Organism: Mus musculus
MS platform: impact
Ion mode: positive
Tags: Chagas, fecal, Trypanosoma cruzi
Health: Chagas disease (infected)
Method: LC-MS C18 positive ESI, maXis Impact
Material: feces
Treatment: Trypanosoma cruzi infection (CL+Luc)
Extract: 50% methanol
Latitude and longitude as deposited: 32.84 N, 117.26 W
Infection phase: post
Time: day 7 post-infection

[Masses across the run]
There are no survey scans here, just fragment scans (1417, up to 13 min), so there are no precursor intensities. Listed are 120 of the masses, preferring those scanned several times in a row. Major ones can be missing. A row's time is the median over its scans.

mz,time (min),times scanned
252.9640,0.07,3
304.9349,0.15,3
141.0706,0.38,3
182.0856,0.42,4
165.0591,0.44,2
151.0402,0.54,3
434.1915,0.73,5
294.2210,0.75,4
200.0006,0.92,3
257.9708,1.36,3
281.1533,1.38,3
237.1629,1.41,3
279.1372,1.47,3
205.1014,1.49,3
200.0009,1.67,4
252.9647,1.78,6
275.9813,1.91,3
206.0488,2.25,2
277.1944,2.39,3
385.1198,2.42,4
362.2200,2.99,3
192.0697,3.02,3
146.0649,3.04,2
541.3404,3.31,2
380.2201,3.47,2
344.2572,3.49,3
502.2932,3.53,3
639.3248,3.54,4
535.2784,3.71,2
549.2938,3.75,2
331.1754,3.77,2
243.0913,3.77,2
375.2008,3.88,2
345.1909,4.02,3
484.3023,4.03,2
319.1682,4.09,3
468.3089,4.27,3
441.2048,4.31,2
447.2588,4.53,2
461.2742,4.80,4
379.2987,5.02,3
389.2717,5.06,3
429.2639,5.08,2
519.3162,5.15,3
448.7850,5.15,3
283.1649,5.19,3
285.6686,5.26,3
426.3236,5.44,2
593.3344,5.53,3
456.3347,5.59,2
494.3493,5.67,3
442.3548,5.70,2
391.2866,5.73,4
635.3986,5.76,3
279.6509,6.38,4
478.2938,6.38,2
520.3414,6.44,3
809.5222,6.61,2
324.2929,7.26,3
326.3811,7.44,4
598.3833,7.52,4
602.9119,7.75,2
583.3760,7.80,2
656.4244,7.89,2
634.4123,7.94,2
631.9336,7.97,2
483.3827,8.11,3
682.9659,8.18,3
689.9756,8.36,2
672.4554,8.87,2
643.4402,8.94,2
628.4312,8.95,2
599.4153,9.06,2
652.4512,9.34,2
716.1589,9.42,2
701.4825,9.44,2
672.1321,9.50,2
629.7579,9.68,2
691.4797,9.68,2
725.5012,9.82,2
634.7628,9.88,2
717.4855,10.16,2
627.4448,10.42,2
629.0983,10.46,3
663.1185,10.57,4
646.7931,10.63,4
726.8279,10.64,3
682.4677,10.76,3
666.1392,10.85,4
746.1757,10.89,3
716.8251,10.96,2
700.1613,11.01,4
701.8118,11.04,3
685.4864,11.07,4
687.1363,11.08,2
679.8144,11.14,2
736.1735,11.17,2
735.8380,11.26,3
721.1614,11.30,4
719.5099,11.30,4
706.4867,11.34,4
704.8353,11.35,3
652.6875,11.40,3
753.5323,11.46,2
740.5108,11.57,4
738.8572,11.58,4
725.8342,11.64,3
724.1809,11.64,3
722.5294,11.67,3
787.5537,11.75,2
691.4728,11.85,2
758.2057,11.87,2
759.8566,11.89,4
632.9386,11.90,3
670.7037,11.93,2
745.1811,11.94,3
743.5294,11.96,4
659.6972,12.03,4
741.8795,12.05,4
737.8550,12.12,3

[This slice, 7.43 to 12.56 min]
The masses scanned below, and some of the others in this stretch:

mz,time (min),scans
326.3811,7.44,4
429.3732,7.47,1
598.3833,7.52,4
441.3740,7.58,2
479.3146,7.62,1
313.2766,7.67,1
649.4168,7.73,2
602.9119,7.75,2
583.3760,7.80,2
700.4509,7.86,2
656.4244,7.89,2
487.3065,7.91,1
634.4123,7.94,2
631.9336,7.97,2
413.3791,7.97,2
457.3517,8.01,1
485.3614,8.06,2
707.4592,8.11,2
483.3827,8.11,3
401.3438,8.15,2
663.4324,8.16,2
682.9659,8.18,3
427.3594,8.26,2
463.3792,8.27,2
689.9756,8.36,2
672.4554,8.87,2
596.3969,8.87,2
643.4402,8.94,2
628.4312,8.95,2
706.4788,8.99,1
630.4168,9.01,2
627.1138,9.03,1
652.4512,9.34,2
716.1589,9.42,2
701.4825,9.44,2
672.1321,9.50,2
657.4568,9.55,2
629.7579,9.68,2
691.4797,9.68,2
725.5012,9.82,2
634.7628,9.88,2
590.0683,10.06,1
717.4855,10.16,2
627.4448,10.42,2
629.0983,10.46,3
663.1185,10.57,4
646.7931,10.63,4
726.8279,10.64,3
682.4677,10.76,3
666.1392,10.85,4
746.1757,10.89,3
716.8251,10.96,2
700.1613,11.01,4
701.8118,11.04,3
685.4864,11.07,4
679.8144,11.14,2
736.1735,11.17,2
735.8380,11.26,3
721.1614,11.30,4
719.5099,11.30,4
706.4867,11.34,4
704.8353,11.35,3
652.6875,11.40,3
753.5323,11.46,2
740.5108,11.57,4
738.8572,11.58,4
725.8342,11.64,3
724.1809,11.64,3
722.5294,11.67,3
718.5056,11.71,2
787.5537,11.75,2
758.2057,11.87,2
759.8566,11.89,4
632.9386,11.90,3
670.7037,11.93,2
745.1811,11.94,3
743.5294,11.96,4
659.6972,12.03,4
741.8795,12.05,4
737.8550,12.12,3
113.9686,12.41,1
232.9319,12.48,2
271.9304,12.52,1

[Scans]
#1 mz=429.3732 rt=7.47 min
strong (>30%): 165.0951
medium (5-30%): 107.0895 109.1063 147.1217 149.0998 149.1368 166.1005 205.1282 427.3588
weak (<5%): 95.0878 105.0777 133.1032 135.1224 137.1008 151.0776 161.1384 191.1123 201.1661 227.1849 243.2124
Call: Ion formula probably C29H49O2+. A better scan would help confirm this. Much of the strong signal is not assigned to this ion.

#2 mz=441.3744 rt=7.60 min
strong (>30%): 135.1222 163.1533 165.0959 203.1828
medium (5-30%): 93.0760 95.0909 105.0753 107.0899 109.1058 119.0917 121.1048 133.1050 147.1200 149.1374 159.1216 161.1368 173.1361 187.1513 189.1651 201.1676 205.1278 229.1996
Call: The ion is C30H49O2+. A better scan would help confirm this. Much of the strong signal is not assigned to this ion.

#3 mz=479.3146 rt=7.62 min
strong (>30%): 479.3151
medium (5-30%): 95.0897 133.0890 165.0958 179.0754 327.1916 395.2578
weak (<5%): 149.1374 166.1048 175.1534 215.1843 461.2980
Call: Ion formula probably C29H44NaO4+. A better scan would help confirm this.

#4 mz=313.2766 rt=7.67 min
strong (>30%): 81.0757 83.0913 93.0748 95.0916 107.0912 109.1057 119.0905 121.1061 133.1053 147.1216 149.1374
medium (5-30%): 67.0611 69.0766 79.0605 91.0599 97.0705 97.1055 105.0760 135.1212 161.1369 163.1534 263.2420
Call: Ion formula probably C19H37O3+. A better scan would help confirm this. Much of the strong signal is not assigned to this ion.

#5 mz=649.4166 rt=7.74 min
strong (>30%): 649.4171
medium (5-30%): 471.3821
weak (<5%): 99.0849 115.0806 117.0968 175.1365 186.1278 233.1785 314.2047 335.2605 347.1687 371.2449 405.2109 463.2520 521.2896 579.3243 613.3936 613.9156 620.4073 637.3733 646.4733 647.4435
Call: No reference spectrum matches. No formula scored well. Losses from the precursor: 2 H2O to 613.3936.

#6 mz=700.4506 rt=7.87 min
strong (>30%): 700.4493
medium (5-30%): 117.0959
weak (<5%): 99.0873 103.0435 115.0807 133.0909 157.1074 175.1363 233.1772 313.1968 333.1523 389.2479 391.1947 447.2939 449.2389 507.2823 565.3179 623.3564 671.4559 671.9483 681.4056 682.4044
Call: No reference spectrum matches. No formula scored well.

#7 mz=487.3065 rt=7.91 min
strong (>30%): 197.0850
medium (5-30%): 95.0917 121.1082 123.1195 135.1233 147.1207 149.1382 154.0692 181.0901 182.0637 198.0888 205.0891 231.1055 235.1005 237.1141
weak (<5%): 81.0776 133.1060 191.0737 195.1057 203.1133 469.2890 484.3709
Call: The ion is C29H43O6+. A better scan would help confirm this. Much of the strong signal is not assigned to this ion.

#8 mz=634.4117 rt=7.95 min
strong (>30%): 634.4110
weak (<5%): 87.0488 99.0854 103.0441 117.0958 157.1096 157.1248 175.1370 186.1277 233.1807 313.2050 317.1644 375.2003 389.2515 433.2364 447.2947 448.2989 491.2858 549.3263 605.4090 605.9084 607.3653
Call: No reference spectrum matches. No formula scored well. Low-mass fragments fit 157.1248 C9H17O2+.

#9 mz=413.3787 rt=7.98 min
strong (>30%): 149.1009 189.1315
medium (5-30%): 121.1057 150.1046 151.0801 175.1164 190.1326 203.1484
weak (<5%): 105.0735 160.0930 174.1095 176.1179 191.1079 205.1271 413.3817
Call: Ion formula probably C29H49O+. A better scan would help confirm this. Much of the strong signal is not assigned to this ion.

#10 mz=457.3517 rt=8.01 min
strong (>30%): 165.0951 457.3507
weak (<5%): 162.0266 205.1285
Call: Ion formula probably C26H49O6+. A better scan would help confirm this.

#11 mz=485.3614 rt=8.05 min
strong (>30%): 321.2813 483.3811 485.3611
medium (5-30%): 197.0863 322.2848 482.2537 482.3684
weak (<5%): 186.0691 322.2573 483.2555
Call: Ion formula probably C29H50NaO4+. This ion alone may not settle the call.

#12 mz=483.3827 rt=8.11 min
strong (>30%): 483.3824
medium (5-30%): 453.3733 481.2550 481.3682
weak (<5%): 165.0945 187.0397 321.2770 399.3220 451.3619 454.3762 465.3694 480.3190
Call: Ion formula probably C30H52NaO3+. A better scan would help confirm this.

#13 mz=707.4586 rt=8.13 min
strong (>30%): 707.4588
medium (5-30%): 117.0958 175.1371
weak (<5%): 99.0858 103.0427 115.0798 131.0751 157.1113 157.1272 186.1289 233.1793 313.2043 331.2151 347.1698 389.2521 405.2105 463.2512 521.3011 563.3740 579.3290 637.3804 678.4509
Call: Ion formula probably C34H68NaO13+. A better scan would help confirm this.

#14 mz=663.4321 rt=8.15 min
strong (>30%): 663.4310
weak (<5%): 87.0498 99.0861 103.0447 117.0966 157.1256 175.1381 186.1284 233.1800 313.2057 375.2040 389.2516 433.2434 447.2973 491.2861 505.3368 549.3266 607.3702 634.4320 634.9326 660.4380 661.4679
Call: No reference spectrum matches. No formula scored well. Losses from the precursor: C4H8 to 607.3702.

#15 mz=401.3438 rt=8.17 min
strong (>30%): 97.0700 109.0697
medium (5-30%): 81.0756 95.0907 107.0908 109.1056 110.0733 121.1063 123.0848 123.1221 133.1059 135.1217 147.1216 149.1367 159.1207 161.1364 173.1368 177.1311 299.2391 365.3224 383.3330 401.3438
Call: Ion C27H45O2+, likely [M+H]+ of C27H44O2; structure open. Much of the strong signal is not assigned to this ion.

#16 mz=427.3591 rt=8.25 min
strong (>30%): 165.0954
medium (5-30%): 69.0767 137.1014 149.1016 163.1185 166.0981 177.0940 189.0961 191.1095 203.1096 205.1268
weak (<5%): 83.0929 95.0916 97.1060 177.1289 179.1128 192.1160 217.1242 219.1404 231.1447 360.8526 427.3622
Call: Ion formula probably C29H47O2+. A better scan would help confirm this. Much of the strong signal is not assigned to this ion.

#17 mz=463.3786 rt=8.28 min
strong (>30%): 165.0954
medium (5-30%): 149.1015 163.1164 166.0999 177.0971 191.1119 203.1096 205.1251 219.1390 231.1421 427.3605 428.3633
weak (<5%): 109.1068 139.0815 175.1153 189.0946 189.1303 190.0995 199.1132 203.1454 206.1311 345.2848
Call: Ion formula probably C29H51O4+. This ion alone may not settle the call. Much of the strong signal is not assigned to this ion.

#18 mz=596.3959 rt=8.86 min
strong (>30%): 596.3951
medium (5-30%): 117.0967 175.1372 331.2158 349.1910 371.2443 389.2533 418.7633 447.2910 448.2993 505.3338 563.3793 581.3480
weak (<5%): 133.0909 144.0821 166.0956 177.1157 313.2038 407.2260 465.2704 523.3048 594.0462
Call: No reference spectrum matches. Tentative formulas, best first: C36H54NO6+ 0.18. Losses from the precursor: C3H9NO2 to 505.3338. Low-mass fragments fit 144.0821 C10H10N+.

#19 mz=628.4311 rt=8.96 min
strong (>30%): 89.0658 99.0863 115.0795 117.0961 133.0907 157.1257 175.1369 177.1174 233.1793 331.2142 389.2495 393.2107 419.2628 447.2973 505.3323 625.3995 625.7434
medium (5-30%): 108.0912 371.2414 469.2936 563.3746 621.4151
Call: Reads as siloxane background ion. A better scan would help confirm this.

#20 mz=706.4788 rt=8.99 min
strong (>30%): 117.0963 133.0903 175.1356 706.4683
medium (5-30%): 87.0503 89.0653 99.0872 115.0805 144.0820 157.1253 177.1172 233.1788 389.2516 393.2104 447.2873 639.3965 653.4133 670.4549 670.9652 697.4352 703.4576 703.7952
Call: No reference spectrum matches. No formula scored well. Losses from the precursor: 2 H2O to 670.4549. Low-mass fragments fit 144.0820 C10H10N+.

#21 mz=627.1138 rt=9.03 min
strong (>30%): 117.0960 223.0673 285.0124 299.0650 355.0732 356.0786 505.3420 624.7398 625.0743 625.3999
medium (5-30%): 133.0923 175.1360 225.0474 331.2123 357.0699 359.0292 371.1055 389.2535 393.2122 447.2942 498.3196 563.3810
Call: Reads as siloxane background ion.

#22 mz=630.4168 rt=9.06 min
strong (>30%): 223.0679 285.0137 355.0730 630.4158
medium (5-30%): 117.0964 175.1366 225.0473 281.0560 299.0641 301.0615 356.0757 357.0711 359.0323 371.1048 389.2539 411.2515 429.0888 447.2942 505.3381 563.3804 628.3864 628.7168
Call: Reads as siloxane background ion.

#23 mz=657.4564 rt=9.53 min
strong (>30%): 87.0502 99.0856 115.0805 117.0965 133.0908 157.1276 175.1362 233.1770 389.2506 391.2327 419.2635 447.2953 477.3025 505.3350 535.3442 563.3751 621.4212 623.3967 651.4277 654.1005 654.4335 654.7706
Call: Ion formula probably C34H66NaO10+. This spectrum alone may not be enough to confirm it. Much of the strong signal is not assigned to this ion.

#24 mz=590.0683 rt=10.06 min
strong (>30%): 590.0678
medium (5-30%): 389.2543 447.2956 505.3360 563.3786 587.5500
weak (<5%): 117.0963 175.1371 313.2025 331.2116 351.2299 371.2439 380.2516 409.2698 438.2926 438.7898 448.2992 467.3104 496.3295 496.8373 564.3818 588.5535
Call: Reads as inorganic or metal-containing ion. A better scan would help confirm this.

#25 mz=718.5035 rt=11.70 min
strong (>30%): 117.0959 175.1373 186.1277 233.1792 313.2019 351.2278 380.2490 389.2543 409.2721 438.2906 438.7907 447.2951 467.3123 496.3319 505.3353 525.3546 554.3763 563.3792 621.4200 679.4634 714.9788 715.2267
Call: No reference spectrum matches. Tentative formulas, best first: C38H73NO9P+ 0.27.

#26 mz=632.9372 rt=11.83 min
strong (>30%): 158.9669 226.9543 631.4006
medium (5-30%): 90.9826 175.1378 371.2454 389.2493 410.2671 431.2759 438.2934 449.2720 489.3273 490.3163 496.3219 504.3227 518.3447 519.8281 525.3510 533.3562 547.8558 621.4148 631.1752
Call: Reads as inorganic or metal-containing ion. A better scan would help confirm this.

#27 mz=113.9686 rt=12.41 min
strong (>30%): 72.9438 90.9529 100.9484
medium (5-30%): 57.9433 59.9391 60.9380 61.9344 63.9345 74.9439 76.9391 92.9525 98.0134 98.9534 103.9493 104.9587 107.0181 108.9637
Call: Reads as inorganic or metal-containing ion.

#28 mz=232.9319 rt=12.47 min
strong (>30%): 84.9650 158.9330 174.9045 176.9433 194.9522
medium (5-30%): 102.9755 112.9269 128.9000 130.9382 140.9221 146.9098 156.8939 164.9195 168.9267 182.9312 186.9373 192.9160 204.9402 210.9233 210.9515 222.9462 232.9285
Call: Reads as inorganic or metal-containing ion.

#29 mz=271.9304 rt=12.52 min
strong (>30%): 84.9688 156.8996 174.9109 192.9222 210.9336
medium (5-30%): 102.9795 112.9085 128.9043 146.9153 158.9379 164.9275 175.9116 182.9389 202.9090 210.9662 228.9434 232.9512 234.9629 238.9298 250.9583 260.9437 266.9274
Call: Reads as inorganic or metal-containing ion.

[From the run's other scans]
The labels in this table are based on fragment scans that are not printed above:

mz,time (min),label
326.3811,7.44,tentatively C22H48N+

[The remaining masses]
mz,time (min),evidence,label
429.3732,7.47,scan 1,tentatively C29H49O2+ (the spectrum may be mixed)
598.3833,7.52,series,"likely an ethoxylated polymer, one of a series with steps of C2H4O"
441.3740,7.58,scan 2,probably C30H49O2+ (the spectrum may be mixed)
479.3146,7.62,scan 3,tentatively C29H44NaO4+
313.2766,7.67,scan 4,tentatively C19H37O3+ (the spectrum may be mixed)
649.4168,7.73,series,"likely an ethoxylated polymer, one of a series with steps of C2H4O"
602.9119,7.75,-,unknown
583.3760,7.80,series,"likely an ethoxylated polymer, one of a series with steps of C2H4O"
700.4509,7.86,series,"likely an ethoxylated polymer, one of a series with steps of C2H4O"
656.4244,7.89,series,"likely an ethoxylated polymer, one of a series with steps of C2H4O"
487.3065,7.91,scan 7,probably C29H43O6+ (the spectrum may be mixed)
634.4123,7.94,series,"likely an ethoxylated polymer, one of a series with steps of C2H4O"
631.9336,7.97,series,"likely an ethoxylated polymer, one of a series with steps of C2H4O"
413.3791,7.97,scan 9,tentatively C29H49O+ (the spectrum may be mixed)
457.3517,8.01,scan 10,tentatively C26H49O6+
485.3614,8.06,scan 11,tentatively C29H50NaO4+
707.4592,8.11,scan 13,"tentatively C34H68NaO13+, in a PEG-type series, so probably a contaminant"
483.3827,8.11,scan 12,tentatively C30H52NaO3+
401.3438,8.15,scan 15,probably C27H44O2 [M+H]+ (the spectrum may be mixed)
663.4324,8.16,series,"likely an ethoxylated polymer, one of a series with steps of C2H4O"
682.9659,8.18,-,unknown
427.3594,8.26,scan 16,tentatively C29H47O2+ (the spectrum may be mixed)
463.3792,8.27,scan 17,tentatively C29H51O4+ (the spectrum may be mixed)
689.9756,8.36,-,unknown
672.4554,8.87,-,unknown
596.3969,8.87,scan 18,unknown
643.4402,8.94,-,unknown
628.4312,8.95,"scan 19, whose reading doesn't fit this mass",unknown
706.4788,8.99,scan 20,unknown
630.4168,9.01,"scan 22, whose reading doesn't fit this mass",unknown
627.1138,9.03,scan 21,probably a siloxane background ion
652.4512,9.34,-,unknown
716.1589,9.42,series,"likely an ethoxylated polymer, one of a series with steps of C2H4O"
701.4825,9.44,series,"likely an ethoxylated polymer, one of a series with steps of C2H4O"
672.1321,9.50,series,"likely an ethoxylated polymer, one of a series with steps of C2H4O"
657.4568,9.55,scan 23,"tentatively C34H66NaO10+ (the spectrum may be mixed), in a PEG-type series, so probably a contaminant"
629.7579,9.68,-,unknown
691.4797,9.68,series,"likely an ethoxylated polymer, one of a series with steps of C2H4O"
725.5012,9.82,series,"likely an ethoxylated polymer, one of a series with steps of C2H4O"
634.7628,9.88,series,"likely an ethoxylated polymer, one of a series with steps of C2H4O"
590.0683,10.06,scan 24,probably an inorganic or metal-containing ion
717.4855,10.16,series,"likely an ethoxylated polymer, one of a series with steps of C2H4O"
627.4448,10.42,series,"likely an ethoxylated polymer, one of a series with steps of C2H4O"
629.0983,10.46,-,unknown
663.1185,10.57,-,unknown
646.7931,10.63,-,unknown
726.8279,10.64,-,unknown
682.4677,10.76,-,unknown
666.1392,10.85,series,"likely an ethoxylated polymer, one of a series with steps of C2H4O"
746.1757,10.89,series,"likely an ethoxylated polymer, one of a series with steps of C2H4O"
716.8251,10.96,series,"likely an ethoxylated polymer, one of a series with steps of C2H4O"
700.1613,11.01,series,"likely an ethoxylated polymer, one of a series with steps of C2H4O"
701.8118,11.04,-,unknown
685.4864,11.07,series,"likely an ethoxylated polymer, one of a series with steps of C2H4O"
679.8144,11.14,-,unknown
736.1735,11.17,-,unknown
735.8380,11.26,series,"likely an ethoxylated polymer, one of a series with steps of C2H4O"
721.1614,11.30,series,"likely an ethoxylated polymer, one of a series with steps of C2H4O"
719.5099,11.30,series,"likely an ethoxylated polymer, one of a series with steps of C2H4O"
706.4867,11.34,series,"likely an ethoxylated polymer, one of a series with steps of C2H4O"
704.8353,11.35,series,"likely an ethoxylated polymer, one of a series with steps of C2H4O"
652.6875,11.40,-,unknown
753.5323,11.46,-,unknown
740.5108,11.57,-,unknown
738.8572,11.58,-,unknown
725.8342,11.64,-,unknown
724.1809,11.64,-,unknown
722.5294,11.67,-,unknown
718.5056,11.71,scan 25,unknown
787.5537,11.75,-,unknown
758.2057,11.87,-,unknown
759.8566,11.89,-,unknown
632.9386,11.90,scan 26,probably an inorganic or metal-containing ion
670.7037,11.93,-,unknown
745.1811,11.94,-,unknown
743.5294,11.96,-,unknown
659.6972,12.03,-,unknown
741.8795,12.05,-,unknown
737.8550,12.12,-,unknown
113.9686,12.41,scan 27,probably an inorganic or metal-containing ion
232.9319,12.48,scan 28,probably an inorganic or metal-containing ion
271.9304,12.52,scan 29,probably an inorganic or metal-containing ion